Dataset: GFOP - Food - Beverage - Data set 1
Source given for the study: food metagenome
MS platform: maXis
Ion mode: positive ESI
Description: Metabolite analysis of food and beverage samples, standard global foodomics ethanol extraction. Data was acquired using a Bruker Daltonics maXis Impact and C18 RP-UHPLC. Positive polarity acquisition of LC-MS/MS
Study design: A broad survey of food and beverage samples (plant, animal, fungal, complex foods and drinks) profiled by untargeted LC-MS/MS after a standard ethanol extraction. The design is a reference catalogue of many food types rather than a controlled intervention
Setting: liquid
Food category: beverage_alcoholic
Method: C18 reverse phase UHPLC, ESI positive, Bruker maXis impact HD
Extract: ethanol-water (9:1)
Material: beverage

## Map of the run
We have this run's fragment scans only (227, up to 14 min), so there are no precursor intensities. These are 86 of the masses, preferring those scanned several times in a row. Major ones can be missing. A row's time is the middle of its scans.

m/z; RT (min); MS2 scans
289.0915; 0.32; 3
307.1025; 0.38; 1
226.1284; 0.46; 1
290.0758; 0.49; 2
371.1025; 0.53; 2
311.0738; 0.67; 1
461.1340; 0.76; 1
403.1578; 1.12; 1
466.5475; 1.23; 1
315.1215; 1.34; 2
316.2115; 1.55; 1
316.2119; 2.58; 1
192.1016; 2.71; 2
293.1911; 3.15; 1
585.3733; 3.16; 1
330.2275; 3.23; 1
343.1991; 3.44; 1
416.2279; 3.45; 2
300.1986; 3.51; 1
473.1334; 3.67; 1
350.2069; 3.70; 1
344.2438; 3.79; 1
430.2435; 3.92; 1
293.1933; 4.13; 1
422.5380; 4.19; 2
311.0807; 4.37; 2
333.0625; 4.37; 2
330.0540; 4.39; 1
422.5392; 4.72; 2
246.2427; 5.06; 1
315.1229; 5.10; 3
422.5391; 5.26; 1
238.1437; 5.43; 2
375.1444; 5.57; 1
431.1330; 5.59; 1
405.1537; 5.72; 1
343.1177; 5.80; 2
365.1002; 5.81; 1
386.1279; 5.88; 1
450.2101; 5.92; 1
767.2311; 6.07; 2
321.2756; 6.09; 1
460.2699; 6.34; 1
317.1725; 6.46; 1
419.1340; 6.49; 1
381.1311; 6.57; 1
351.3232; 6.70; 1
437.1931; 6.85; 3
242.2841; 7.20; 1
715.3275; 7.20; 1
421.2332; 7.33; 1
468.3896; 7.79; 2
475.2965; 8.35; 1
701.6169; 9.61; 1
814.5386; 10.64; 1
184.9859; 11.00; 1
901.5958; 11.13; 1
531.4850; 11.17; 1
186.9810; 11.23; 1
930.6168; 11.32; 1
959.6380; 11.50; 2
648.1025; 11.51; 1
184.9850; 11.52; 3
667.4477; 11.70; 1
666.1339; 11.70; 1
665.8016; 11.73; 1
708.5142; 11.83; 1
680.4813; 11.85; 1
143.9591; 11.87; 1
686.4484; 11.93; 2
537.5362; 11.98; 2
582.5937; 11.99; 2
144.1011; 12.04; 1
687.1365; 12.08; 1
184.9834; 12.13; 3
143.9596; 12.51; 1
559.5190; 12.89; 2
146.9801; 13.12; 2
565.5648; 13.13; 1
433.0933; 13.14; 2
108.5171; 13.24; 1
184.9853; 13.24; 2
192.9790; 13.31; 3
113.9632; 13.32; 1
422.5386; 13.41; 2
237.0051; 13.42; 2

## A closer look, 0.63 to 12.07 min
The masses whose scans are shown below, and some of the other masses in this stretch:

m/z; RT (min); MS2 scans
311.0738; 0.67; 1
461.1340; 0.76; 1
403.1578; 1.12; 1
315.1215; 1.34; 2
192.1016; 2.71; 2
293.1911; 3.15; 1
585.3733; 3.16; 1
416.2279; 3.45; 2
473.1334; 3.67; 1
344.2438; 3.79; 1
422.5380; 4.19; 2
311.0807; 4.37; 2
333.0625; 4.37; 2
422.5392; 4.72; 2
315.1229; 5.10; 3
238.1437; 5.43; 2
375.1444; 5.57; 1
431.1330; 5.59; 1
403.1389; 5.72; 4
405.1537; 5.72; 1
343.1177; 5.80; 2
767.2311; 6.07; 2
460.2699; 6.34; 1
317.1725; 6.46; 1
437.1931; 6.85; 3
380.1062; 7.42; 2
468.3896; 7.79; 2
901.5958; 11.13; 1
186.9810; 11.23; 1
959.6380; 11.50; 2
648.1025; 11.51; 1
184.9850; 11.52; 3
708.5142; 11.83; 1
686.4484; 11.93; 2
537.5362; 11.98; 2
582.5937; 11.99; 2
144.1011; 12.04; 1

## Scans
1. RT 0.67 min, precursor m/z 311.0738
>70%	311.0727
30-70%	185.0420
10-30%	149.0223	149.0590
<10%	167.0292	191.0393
Fragment formulas: 185.0420 C6H10NaO5+, 149.0590 C9H9O2+, 149.0223 C8H5O3+. Ion C12H16NaO8+, likely [M+Na]+ of C12H16O8; structure open. (p = 0.91).
Chance of each structure for C12H16O8 [M+Na]+: Cc1occc(=O)c1OC1OC(CO)C(O)C(O)C1O 35% | CC(=O)c1cc(OC2OC(CO)C(O)C(O)C2O)co1 11% | Glucosylisomaltol, CC(=O)c1occc1OC1OC(CO)C(O)C(O)C1O 9% | Cc1c(OC2OC(CO)C(O)C(O)C2O)ccoc1=O (in silico) 3% | none of these 42%

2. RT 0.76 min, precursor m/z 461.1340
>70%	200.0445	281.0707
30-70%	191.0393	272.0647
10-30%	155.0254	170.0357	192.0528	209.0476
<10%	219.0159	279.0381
Neutral losses: C6H12O6 to 281.0707.

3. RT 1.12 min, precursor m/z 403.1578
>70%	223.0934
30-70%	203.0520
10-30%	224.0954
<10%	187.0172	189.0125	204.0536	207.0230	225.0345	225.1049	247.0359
Assigned product ions: 223.0934 C10H16NaO4+, 203.0520 C6H12NaO6+. Composition C16H28NaO10+; not identified further. (p = 0.93)

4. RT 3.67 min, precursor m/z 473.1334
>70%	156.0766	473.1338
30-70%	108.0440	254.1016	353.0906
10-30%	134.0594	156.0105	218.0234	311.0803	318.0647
Fragments: 254.1016 C12H16NO5+, 156.0766 C6H10N3O2+, 108.0440 C6H6NO+. Ion C18H25N4O9S+, likely [M+H]+ of C18H24N4O9S; structure open. (p = 1.00). Likely class: Benzene and substituted derivatives.
Chance of each structure for C18H24N4O9S [M+H]+: COc1cc(NS(=O)(=O)c2ccc(NC3OC(CO)C(O)C(O)C3O)cc2)nc(OC)n1 (in silico) 18% | none of these 82%

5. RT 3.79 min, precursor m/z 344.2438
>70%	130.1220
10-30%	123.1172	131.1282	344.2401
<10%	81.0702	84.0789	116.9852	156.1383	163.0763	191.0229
Fragment formulas: 130.1220 C7H16NO+, 123.1172 C9H15+. Ion C18H34NO5+, likely [M+H]+ of C18H33NO5; structure open. (p = 0.91)

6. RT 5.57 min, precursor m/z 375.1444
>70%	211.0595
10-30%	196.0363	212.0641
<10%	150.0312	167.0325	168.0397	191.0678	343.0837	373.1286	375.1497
Ion C20H23O7+, likely [M+H]+ of C20H22O7; structure open. (p = 0.98)

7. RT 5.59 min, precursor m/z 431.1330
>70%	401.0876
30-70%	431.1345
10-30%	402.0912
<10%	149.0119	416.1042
Ion C22H23O9+, likely [M+H]+ of C22H22O9; structure open. (p = 0.98).
Chance of each structure for C22H22O9 [M+H]+: COc1ccc2c(c1OC)COc1c-2oc2c(OC)c(OC)c(OC)c(OC)c2c1=O 25% | COc1cc2c(cc1OC)-c1oc3c(OC)c(OC)c(OC)c(OC)c3c(=O)c1OC2 7% | none of these 68%

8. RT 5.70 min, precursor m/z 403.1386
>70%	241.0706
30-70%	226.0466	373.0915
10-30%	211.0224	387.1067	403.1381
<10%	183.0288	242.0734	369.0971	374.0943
[M+H]+ of C21H22O8; a weak lead is Nobiletin, COc1ccc(-c2cc(=O)c3c(OC)c(OC)c(OC)c(OC)c3o2)cc1OC or something close to it. (p = 0.54). Likely class: Flavonoids.
Chance of each structure for C21H22O8 [M+H]+: Nobiletin, COc1ccc(-c2cc(=O)c3c(OC)c(OC)c(OC)c(OC)c3o2)cc1OC 11% | 2-(2,6-dimethoxyphenyl)-5,6,7,8-tetramethoxychromen-4-one, COc1cccc(OC)c1-c1cc(=O)c2c(OC)c(OC)c(OC)c(OC)c2o1 9% | none of these 80%

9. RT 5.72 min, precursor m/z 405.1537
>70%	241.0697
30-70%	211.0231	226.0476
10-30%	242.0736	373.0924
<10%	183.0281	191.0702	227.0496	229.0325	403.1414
Assigned product ions: 241.0697 C11H13O6+, 211.0231 C9H7O6+, 191.0702 C11H11O3+, 183.0281 C8H7O5+. Ion C21H25O8+, likely [M+H]+ of C21H24O8; structure open. (p = 0.98).
Chance of each structure for C21H24O8 [M+H]+: Citromitin, COc1ccc(C2CC(=O)c3c(OC)c(OC)c(OC)c(OC)c3O2)cc1OC 24% | COc1c(C)cc(C2CC(=O)c3c(OC)c(OC)c(OC)c(OC)c3O2)cc1O 5% | COc1ccc(C=CC(=O)c2c(O)c(OC)c(OC)c(OC)c2OC)cc1OC 5% | none of these 66%

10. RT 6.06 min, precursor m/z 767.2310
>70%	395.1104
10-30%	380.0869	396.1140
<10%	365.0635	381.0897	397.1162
Composition C40H40NaO14+; not identified further. (p = 1.00) Likely class: Flavonoids.

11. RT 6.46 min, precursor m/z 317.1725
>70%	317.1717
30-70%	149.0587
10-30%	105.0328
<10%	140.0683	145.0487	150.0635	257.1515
Neutral losses: C2H4O2 to 257.1515. Fragments: 257.1515 C15H22NaO2+, 149.0587 C9H9O2+, 145.0487 C6H9O4+, 105.0328 C7H5O+. Tentative composition C17H26NaO4+. (p = 0.67)

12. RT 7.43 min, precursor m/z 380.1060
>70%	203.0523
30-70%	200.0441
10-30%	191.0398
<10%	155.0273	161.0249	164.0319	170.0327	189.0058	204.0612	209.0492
No confident match or formula.

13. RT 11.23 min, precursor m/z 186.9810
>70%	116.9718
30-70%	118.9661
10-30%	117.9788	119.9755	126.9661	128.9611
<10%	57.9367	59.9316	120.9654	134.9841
Likely inorganic or metal-containing ion. (p = 0.80)

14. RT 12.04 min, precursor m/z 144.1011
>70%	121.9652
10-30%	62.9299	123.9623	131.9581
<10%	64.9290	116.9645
Likely inorganic or metal-containing ion. (p = 0.80)

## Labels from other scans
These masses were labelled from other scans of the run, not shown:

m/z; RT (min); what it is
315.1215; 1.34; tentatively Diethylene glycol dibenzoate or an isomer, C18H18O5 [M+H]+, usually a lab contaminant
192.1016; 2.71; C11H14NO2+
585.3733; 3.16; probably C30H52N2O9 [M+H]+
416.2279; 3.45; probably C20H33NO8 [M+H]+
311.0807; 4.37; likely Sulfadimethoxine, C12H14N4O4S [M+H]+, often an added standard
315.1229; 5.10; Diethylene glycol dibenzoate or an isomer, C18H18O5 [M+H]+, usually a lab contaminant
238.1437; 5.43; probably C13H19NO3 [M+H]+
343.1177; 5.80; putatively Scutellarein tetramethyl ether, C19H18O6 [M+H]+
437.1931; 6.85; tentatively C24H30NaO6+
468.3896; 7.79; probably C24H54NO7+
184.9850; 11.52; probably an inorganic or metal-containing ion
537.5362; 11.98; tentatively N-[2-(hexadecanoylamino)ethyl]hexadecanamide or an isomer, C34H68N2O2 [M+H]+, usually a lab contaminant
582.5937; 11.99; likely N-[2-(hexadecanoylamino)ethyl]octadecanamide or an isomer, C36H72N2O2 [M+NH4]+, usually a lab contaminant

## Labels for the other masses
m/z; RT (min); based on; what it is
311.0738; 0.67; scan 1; probably C12H16O8 [M+Na]+
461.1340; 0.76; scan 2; unlabelled
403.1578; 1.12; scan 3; C16H28NaO10+
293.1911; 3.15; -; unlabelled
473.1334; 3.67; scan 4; probably C18H24N4O9S [M+H]+
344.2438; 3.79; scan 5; probably C18H33NO5 [M+H]+
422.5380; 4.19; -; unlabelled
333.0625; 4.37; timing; probably [M+Na]+ of the molecule that gives 311.0807 (likely Sulfadimethoxine), often an added standard
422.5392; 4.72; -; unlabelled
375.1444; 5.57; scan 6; probably C20H22O7 [M+H]+
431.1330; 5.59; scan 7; probably C22H22O9 [M+H]+
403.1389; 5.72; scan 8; tentatively Nobiletin or an isomer, C21H22O8 [M+H]+
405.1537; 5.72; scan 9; probably C21H24O8 [M+H]+
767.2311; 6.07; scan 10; C40H40NaO14+
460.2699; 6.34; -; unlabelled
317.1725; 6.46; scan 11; tentatively C17H26NaO4+
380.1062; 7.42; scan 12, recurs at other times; unlabelled (perhaps background, or a peak's tail)
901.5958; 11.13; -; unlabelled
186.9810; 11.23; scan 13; probably an inorganic or metal-containing ion
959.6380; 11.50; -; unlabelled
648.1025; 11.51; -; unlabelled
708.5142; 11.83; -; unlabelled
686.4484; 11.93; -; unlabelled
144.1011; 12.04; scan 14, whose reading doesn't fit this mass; unlabelled

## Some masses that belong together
- At 4.37 min, 2 masses probably come from one molecule, likely Sulfadimethoxine (C12H14N4O4S), often an added standard: 311.0807 [M+H]+ and 333.0625 [M+Na]+.